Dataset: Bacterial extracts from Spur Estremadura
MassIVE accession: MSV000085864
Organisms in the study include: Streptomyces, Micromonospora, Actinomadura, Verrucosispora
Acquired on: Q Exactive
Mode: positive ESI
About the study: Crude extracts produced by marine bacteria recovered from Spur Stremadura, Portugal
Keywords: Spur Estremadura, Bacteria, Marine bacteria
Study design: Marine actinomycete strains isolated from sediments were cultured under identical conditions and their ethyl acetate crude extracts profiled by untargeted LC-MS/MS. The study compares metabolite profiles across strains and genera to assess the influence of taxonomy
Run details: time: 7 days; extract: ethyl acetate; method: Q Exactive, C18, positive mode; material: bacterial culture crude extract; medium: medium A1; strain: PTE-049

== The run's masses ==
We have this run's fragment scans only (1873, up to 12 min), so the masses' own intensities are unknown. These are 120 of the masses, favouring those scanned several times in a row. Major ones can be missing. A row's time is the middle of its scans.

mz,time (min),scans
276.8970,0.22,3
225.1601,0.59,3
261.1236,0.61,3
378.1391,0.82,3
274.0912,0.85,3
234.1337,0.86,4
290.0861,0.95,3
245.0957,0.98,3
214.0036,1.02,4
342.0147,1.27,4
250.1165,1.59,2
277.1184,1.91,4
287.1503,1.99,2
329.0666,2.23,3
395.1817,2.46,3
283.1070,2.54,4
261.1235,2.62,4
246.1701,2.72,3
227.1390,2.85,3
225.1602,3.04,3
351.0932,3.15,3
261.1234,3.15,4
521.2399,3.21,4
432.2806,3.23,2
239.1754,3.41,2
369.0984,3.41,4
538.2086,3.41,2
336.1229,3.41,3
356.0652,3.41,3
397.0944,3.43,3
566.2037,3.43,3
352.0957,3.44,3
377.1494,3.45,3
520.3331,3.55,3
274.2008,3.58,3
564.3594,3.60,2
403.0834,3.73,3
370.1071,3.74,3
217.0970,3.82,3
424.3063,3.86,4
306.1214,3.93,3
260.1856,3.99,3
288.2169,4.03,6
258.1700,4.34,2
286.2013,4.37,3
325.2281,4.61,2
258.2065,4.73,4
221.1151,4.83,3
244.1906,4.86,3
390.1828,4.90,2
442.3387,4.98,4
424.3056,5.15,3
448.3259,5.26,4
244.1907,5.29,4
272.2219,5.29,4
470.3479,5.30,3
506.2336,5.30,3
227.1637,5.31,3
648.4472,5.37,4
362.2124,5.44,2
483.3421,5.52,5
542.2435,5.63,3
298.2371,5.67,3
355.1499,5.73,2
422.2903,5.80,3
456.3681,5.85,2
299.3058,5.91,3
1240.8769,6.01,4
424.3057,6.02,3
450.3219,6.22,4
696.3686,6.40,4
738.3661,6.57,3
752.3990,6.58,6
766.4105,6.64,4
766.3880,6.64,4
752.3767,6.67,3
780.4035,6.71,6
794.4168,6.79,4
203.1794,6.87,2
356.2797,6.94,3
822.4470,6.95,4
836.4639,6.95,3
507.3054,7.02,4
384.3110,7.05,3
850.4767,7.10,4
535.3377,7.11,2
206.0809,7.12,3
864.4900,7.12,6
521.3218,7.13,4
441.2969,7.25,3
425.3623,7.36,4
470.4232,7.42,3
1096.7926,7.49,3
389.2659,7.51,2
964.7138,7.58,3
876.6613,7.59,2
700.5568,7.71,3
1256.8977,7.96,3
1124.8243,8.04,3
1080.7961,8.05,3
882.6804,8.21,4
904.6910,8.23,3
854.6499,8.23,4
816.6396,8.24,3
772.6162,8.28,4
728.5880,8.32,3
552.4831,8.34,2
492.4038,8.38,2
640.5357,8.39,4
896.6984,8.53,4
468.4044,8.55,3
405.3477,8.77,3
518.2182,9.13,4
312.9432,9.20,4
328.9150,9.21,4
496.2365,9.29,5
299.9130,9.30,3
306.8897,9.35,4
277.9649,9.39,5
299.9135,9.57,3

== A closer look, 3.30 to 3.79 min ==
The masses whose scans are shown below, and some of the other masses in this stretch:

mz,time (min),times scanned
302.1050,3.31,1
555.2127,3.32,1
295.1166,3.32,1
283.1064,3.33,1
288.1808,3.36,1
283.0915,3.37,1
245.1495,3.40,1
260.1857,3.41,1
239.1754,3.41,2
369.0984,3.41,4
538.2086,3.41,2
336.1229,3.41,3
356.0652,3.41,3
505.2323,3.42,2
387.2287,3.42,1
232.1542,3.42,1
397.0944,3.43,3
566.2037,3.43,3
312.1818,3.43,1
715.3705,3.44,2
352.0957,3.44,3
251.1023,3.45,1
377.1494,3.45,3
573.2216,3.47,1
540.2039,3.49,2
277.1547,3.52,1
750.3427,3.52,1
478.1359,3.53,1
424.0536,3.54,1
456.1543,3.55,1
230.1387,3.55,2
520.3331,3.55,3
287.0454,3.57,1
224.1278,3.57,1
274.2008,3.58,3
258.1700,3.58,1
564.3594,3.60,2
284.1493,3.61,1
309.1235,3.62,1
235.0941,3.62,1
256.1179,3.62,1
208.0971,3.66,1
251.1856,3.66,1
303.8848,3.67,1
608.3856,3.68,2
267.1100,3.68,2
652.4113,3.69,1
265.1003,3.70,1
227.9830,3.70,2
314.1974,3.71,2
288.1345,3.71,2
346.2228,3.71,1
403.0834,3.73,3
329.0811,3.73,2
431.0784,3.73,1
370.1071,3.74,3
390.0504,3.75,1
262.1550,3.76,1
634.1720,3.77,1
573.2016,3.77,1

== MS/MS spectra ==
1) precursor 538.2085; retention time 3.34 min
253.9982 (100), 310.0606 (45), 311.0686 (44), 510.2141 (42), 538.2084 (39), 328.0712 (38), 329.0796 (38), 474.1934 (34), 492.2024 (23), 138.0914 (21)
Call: Mass differences fit CO to 510.2141, CH2O2 to 492.2024, CH2O2 + H2O to 474.1934. Fragments with one fitting formula: 138.0914 C8H12NO+.

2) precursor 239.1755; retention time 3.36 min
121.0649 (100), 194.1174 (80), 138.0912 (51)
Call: Ion C13H23N2O2+, likely [M+NH4]+ of C13H19NO2; structure open.
Chance of each structure for C13H19NO2 [M+NH4]+:
13% CCC(C)C(=O)NCCc1ccc(O)cc1
8% C5:0 Tyramine, CCCCC(=O)NCCc1ccc(O)cc1
6% N-[2-(4-hydroxyphenyl)ethyl]-3-methylbutanamide, CC(C)CC(=O)NCCc1ccc(O)cc1
73% other
Peaks:
121.0649: C8H9O+ (loss of C5H14N2O)
138.0912: C8H12NO+ (loss of C5H11NO)
194.1174: C11H16NO2+ (loss of C2H7N)

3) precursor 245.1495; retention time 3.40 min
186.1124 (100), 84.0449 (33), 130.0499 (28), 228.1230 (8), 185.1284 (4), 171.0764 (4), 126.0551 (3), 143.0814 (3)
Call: [M+H]+ of C11H20N2O4, probably butyl (2S)-2-acetamido-5-amino-5-oxopentanoate, CCCCOC(=O)C(CCC(N)=O)NC(C)=O.
Chance of each structure for C11H20N2O4 [M+H]+:
80% butyl (2S)-2-acetamido-5-amino-5-oxopentanoate, CCCCOC(=O)C(CCC(N)=O)NC(C)=O
20% other
Peaks:
84.0449: C4H6NO+ (loss of C7H15NO3)
130.0499: C5H8NO3+ (loss of C6H13NO)
185.1284: C9H17N2O2+ (loss of C2H4O2)
186.1124: C9H16NO3+ (loss of C2H5NO)
228.1230: C11H18NO4+ (loss of NH3)

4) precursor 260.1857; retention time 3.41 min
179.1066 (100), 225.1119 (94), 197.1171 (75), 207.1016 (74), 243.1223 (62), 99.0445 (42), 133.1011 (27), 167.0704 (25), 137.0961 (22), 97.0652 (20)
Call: Composition C13H26NO4+; not identified further.
Peaks:
97.0652: C6H9O+ (loss of C7H17NO3)
99.0445: C5H7O2+ (loss of C8H19NO2)
133.1011: C10H13+
137.0961: C9H13O+
179.1066: C11H15O2+
197.1171: C11H17O3+

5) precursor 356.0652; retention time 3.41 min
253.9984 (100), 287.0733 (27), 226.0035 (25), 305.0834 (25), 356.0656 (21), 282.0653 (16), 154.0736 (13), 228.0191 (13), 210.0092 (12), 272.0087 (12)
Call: Mass differences fit C2H2O3 to 282.0653.

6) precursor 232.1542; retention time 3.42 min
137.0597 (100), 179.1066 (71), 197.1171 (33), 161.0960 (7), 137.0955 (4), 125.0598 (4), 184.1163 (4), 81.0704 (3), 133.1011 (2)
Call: Composition C11H22NO4+; not identified further.
Peaks:
137.0597: C8H9O2+
137.0955: C9H13O+
161.0960: C11H13O+
179.1066: C11H15O2+ (loss of 2 H2O + NH3)
197.1171: C11H17O3+ (loss of H2O + NH3)

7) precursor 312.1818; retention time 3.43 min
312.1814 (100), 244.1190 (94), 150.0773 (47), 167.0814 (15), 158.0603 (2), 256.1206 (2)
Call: Ion formula probably C17H22N5O+.
Peaks:
150.0773: C6H8N5+ (loss of C11H14O)
244.1190: C12H14N5O+ (loss of C5H8)
312.1814: C17H22N5O+ (precursor)

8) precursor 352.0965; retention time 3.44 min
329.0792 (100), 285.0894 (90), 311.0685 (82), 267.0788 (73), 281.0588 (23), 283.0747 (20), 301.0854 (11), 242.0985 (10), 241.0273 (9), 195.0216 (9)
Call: Likely iron adduct ion: FeC14H22N3O4+.

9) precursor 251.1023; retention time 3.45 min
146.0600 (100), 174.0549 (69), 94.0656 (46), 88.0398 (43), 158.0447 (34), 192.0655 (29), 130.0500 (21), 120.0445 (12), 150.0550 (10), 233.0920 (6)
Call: Ion C12H15N2O4+, likely [M+H]+ of C12H14N2O4; structure open. Likely class: Organooxygen compounds.
Peaks:
88.0398: C3H6NO2+ (loss of C9H9NO2)
94.0656: C6H8N+ (loss of C6H7NO4)
120.0445: C7H6NO+ (loss of C5H9NO3)
130.0500: C5H8NO3+ (loss of C7H7NO)
146.0600: C9H8NO+ (loss of C3H7NO3)
150.0550: C8H8NO2+ (loss of C4H7NO2)
158.0447: C6H8NO4+ (loss of C6H7N)
174.0549: C10H8NO2+ (loss of C2H7NO2)
192.0655: C10H10NO3+ (loss of C2H5NO)
233.0920: C12H13N2O3+ (loss of H2O)

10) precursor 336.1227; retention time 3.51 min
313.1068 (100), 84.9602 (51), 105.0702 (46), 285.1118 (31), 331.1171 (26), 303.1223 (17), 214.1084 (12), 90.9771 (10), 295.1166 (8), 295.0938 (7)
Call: Likely calcium adduct ion: CaC14H22N3O4+.

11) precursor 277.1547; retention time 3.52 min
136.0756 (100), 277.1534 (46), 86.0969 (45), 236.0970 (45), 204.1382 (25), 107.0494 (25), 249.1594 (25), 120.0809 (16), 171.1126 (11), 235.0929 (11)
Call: Composition C15H21N2O3+; not identified further.
Chance of each structure:
21% Cyclo(Tyr-Leu), CC(C)CC1NC(=O)C(Cc2ccc(O)cc2)NC1=O as [M+H]+
21% CCC(C)C1NC(=O)C(Cc2ccc(O)cc2)NC1=O as [M+H]+
3% H-Leu-Tyr-OH, CC(C)CC(N)C(=O)NC(Cc1ccc(O)cc1)C(=O)O as [M+H-H2O]+
55% other
Peaks:
86.0969: C5H12N+ (loss of C10H9NO3)
107.0494: C7H7O+ (loss of C8H14N2O2)
120.0809: C8H10N+ (loss of C7H11NO3)
136.0756: C8H10NO+ (loss of C7H11NO2)
171.1126: C8H15N2O2+ (loss of C7H6O)
204.1382: C13H18NO+ (loss of C2H3NO2)
249.1594: C14H21N2O2+ (loss of CO)
277.1534: C15H21N2O3+ (precursor)

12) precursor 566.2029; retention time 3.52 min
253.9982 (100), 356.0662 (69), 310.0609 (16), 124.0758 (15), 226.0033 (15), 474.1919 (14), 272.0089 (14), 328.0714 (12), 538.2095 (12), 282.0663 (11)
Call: Mass differences fit CO to 538.2095. Fragments with one fitting formula: 124.0758 C7H10NO+.

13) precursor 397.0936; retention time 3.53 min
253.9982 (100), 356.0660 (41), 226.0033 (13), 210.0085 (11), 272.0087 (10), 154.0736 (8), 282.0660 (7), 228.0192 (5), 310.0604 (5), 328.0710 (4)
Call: Likely iron adduct ion: FeC17H25O7+.

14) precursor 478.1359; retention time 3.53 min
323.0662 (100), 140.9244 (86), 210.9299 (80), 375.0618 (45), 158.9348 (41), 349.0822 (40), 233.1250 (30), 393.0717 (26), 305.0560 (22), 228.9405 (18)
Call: Not annotated.

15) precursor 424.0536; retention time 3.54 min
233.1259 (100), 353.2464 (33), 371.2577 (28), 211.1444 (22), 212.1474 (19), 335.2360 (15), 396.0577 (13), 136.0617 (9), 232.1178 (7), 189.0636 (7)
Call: Mass differences fit CO to 396.0577. Fragments with one fitting formula: 136.0617 C5H6N5+.

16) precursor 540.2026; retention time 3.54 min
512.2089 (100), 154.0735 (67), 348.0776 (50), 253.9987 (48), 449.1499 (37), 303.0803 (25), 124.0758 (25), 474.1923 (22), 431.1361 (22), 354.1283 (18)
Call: Mass differences fit CO to 512.2089. Fragments with one fitting formula: 124.0758 C7H10NO+.

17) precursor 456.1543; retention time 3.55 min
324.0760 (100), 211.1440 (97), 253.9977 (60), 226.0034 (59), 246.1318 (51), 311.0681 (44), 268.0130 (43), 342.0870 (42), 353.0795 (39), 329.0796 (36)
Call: No annotation.

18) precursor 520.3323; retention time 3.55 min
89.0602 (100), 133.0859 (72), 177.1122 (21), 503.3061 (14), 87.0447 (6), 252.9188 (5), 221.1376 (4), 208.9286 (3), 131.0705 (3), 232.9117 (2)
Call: C22H46O12, seen as [M+NH4]+. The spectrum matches undecaethylene glycol, C(COCCOCCOCCO)OCCOCCOCCOCCOCCOCCOCCO (MSI level 2).
Peaks:
87.0447: C4H7O2+
89.0602: C4H9O2+ (piece *CCOCCO)
131.0705: C6H11O3+
133.0859: C6H13O3+ (piece *CCOCCOCCO)
177.1122: C8H17O4+ (piece *CCOCCOCCOCCO)
221.1376: C10H21O5+ (piece *CCOCCOCCOCCOCCO)
503.3061: C22H47O12+ (loss of NH3)

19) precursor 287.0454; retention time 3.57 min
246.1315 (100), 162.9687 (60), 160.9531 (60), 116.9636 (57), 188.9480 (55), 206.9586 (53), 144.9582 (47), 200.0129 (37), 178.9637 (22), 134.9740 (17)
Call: Reads as inorganic or metal-containing ion.

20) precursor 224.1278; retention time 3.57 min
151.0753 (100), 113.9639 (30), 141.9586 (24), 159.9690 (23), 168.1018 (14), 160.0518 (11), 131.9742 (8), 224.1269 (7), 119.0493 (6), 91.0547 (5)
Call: Composition C12H18NO3+; not identified further.
Peaks:
91.0547: C7H7+ (loss of C5H11NO3)
119.0493: C8H7O+ (loss of C4H11NO2)
151.0753: C9H11O2+ (loss of C3H7NO)
160.0518: C10H8O2+•
168.1018: C9H14NO2+ (loss of C3H4O)
224.1269: C12H18NO3+ (precursor)

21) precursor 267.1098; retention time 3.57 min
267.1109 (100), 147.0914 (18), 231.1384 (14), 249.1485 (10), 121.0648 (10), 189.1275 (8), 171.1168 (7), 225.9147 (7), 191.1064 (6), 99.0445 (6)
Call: Ion formula probably C14H16N2NaO2+. This scan alone may not settle the call.
Peaks:
99.0445: C5H7O2+ (loss of C9H9N2Na)
121.0648: C8H9O+ (loss of C6H7N2NaO)
147.0914: C9H11N2+ (loss of C5H5NaO2)
171.1168: C13H15+ (loss of CHN2NaO2)
191.1064: C12H15O2+ (loss of C2HN2Na)
267.1109: C14H16N2NaO2+ (precursor)

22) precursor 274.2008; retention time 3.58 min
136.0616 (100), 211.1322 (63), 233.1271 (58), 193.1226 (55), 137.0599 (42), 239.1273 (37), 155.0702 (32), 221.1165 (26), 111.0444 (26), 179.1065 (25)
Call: Ion formula probably C14H28NO4+.

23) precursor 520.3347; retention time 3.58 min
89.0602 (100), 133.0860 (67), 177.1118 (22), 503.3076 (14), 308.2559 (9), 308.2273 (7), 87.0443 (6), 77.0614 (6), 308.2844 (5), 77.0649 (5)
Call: Level 3: C22H46O12 | [M+NH4]+ | undecaethylene glycol or isomer | OCCOCCOCCOCCOCCOCCOCCOCCOCCOCCOCCO.
Peaks:
87.0443: C4H7O2+
89.0602: C4H9O2+
133.0860: C6H13O3+
177.1118: C8H17O4+
503.3076: C22H47O12+ (loss of NH3)

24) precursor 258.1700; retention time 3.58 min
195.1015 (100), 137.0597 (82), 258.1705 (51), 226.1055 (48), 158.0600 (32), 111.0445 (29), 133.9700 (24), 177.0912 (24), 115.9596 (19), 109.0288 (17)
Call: Ion formula probably C13H24NO4+.
Peaks:
109.0288: C6H5O2+
111.0445: C6H7O2+ (loss of C7H17NO2)
137.0597: C8H9O2+
177.0912: C11H13O2+
195.1015: C11H15O3+
258.1705: C13H24NO4+ (precursor)

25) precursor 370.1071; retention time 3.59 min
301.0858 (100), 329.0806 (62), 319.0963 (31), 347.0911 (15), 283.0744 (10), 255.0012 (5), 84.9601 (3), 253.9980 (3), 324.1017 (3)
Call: Ranked ion formulas (unconfirmed): C23H16NO4+, score 0.50; C15H20N3O6S+, score 0.33. Under C23H16NO4+: fragments: 329.0806 C21H13O4+, 301.0858 C20H13O3+, 283.0744 C20H11O2+.

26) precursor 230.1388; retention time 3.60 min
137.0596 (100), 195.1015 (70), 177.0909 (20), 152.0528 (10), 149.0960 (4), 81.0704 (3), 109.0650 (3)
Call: Ion C11H20NO4+, likely [M+NH4]+ of C11H16O4; structure open.
Peaks:
137.0596: C8H9O2+
177.0909: C11H13O2+ (loss of 2 H2O + NH3)
195.1015: C11H15O3+ (loss of H2O + NH3)

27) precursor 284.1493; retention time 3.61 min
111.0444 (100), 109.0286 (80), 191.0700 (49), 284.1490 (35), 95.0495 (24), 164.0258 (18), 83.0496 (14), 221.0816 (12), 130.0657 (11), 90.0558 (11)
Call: Ranked ion formulas (unconfirmed): C14H22NO5+, score 0.74. Under C14H22NO5+: peaks explained: 221.0816 C12H13O4+, 191.0700 C11H11O3+, 130.0657 C9H8N+, 111.0444 C6H7O2+, 109.0286 C6H5O2+, 95.0495 C6H7O+, 90.0558 C3H8NO2+, 83.0496 C5H7O+.

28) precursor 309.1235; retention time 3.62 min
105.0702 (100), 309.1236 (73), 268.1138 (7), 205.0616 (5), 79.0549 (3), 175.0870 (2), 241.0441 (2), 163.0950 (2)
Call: Ion formula probably C18H17N2O3+.
Peaks:
105.0702: C8H9+
205.0616: C10H9N2O3+ (loss of C8H8)
309.1236: C18H17N2O3+ (precursor)

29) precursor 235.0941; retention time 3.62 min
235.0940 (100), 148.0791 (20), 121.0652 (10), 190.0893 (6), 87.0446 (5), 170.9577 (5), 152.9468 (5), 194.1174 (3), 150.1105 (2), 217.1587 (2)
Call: Comes out with scan 26, and together they fit one molecule, C11H16O4, as [M+NH4]+ there and [M+Na]+ here. The ion is then C11H16NaO4+.

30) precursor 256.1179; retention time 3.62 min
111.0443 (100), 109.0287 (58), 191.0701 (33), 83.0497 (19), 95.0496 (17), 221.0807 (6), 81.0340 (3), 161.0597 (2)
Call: Composition C12H18NO5+; not identified further.
Peaks:
83.0497: C5H7O+ (loss of C7H11NO4)
95.0496: C6H7O+ (loss of C6H11NO4)
109.0287: C6H5O2+ (loss of C6H13NO3)
111.0443: C6H7O2+ (loss of C6H11NO3)
191.0701: C11H11O3+
221.0807: C12H13O4+ (loss of H2O + NH3)

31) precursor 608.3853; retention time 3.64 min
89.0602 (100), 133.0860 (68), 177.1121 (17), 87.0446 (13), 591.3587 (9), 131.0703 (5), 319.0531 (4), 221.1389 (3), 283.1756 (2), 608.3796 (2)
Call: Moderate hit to HO-PEG13-OH, C(COCCOCCO)OCCOCCOCCOCCOCCOCCOCCOCCOCCOCCO; C26H54O14 as [M+NH4]+. The formula is firmer than the structure.
Peaks:
87.0446: C4H7O2+
89.0602: C4H9O2+
133.0860: C6H13O3+
177.1121: C8H17O4+
221.1389: C10H21O5+
608.3796: C26H58NO14+ (precursor)

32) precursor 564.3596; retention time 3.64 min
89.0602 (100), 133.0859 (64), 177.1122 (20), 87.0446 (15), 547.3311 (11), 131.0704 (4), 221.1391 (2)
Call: Putatively dodecaethylene glycol (C24H50O13, [M+NH4]+): OCCOCCOCCOCCOCCOCCOCCOCCOCCOCCOCCOCCO.
Peaks:
87.0446: C4H7O2+
89.0602: C4H9O2+ (piece *CCOCCO)
131.0704: C6H11O3+
133.0859: C6H13O3+ (piece *CCOCCOCCO)
177.1122: C8H17O4+ (piece *CCOCCOCCOCCO)
221.1391: C10H21O5+ (piece *CCOCCOCCOCCOCCO)
547.3311: C24H51O13+ (loss of NH3)

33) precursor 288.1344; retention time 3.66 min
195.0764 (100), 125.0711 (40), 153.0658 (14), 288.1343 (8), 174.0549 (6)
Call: Composition C15H18N3O3+; not identified further.
Peaks:
125.0711: C6H9N2O+ (loss of C9H9NO2)
153.0658: C7H9N2O2+ (loss of C8H9NO)
174.0549: C10H8NO2+ (loss of C5H10N2O)
195.0764: C9H11N2O3+ (loss of C6H7N)
288.1343: C15H18N3O3+ (precursor)

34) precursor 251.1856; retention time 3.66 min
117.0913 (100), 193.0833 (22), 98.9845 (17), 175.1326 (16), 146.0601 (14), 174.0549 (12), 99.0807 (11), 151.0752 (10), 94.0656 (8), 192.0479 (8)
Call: Ion formula probably C12H27O5+.
Chance of each structure for C12H26O5 [M+H]+:
8% Tetrapropylene glycol, CC(O)COC(C)COC(C)COC(C)CO
5% CC(O)COC(C)COCC(C)OCC(C)O
87% other
Peaks:
99.0807: C6H11O+
117.0913: C6H13O2+ (loss of C6H14O3)
175.1326: C9H19O3+ (loss of C3H8O2)

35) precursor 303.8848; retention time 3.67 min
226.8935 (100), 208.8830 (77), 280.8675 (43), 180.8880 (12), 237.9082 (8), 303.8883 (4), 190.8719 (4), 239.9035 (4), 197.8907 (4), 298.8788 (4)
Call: Reads as inorganic or metal-containing ion.

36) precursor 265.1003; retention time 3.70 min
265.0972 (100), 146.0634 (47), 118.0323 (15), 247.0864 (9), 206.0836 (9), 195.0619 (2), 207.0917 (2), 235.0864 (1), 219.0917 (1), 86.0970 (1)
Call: Ranked ion formulas (unconfirmed): C13H17N2O2S+, score 0.70. The first would be C13H16N2O2S as [M+H]+. Under C13H17N2O2S+: assigned ions: 146.0634 C6H12NOS+, 118.0323 C4H8NOS+.

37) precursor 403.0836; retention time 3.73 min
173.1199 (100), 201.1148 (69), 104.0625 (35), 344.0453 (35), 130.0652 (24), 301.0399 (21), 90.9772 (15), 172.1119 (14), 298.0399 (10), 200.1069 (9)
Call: Fragments with one fitting formula: 172.1119 C12H14N+, 130.0652 C9H8N+. Ranked ion formulas (unconfirmed): C14H20N4O6PS+, score 0.19.

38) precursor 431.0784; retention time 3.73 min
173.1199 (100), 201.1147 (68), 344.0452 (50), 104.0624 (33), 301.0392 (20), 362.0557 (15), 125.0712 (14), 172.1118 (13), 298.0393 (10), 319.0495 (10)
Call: Fragments with one fitting formula: 172.1118 C12H14N+, 125.0712 C6H9N2O+.

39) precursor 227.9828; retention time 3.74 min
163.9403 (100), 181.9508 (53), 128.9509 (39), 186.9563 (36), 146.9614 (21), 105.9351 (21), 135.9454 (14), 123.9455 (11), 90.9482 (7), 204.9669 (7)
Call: Reads as inorganic or metal-containing ion.

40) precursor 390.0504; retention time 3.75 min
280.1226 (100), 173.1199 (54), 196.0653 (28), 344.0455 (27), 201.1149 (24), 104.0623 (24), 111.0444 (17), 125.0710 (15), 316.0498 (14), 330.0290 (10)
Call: Mass differences fit CH2O2 to 344.0455, C2H4O2 to 330.0290, C2H2O3 to 316.0498. Fragments with one fitting formula: 125.0710 C6H9N2O+, 111.0444 C6H7O2+.

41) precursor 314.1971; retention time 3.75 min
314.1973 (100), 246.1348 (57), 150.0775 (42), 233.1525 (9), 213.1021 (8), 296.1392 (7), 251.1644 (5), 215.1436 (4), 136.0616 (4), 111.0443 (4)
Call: Mass differences fit C5H8 to 246.1348. Fragments with one fitting formula: 150.0775 C6H8N5+, 111.0443 C6H7O2+. Ranked ion formulas (unconfirmed): C17H24N5O+, score 0.19.

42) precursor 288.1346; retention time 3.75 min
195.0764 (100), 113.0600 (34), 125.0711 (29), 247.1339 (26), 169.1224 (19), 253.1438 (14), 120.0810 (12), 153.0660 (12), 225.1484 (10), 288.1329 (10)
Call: Ion formula probably C15H18N3O3+.
Peaks:
113.0600: C6H9O2+ (loss of C9H9N3O)
120.0810: C8H10N+ (loss of C7H8N2O3)
125.0711: C6H9N2O+ (loss of C9H9NO2)
153.0660: C7H9N2O2+ (loss of C8H9NO)
195.0764: C9H11N2O3+ (loss of C6H7N)
288.1329: C15H18N3O3+ (precursor)

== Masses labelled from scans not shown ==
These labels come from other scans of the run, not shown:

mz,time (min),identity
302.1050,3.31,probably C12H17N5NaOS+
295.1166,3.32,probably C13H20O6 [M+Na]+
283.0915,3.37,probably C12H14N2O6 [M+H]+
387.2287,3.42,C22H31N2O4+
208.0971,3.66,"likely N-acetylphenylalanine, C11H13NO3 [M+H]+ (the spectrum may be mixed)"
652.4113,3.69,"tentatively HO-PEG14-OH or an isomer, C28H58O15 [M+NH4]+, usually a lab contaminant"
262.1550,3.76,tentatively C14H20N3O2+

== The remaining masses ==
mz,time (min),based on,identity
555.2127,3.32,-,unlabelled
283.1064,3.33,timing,probably [M+K]+ of the molecule that gives 245.1495 (C11H20N2O4)
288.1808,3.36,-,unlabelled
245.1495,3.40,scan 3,"likely butyl (2S)-2-acetamido-5-amino-5-oxopentanoate, C11H20N2O4 [M+H]+"
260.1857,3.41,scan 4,C13H26NO4+
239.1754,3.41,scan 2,probably C13H19NO2 [M+NH4]+
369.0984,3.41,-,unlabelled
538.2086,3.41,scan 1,unlabelled
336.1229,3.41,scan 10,probably a calcium adduct ion
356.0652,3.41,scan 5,unlabelled
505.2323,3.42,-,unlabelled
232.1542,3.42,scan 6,C11H22NO4+
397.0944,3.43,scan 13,probably an iron adduct ion
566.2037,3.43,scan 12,unlabelled
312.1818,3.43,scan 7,tentatively C17H22N5O+
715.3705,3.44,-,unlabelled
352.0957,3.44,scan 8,probably an iron adduct ion
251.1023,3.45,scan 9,probably C12H14N2O4 [M+H]+
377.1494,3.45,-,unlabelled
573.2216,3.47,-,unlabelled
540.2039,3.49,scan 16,unlabelled
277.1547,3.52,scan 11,C15H21N2O3+
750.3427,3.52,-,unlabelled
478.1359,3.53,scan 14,unlabelled
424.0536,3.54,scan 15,unlabelled
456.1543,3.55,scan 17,unlabelled
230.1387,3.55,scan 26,probably C11H16O4 [M+NH4]+
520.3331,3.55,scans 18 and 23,"putatively undecaethylene glycol, C22H46O12 [M+NH4]+, usually a lab contaminant"
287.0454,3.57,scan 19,probably an inorganic or metal-containing ion
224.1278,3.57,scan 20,C12H18NO3+
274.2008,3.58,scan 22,tentatively C14H28NO4+
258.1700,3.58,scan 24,tentatively C13H24NO4+
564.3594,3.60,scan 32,"putatively dodecaethylene glycol, C24H50O13 [M+NH4]+, usually a lab contaminant"
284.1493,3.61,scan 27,unlabelled
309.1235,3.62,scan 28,tentatively C18H17N2O3+
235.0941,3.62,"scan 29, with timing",probably [M+Na]+ of the molecule that gives 230.1387 (C11H16O4)
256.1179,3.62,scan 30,C12H18NO5+
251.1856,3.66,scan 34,tentatively C12H27O5+
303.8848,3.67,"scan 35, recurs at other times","probably an inorganic or metal-containing ion (perhaps background, or a peak's tail)"
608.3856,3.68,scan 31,"tentatively HO-PEG13-OH or an isomer, C26H54O14 [M+NH4]+, usually a lab contaminant"
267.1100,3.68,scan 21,tentatively C14H16N2NaO2+
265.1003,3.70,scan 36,unlabelled
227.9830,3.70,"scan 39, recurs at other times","probably an inorganic or metal-containing ion (perhaps background, or a peak's tail)"
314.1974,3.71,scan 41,unlabelled
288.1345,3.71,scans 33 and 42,C15H18N3O3+
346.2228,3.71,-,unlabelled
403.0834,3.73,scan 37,unlabelled
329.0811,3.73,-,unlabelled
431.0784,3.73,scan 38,unlabelled
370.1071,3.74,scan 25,unlabelled
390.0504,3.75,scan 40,unlabelled
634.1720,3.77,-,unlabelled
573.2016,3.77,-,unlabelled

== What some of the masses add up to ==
- At 3.40 min, 2 masses probably come from one molecule, likely butyl (2S)-2-acetamido-5-amino-5-oxopentanoate (C11H20N2O4): 245.1495 [M+H]+ and 283.1064 [M+K]+.
- At 3.55 min, 2 masses probably come from one molecule, C11H16O4: 230.1387 [M+NH4]+ and 235.0941 [M+Na]+.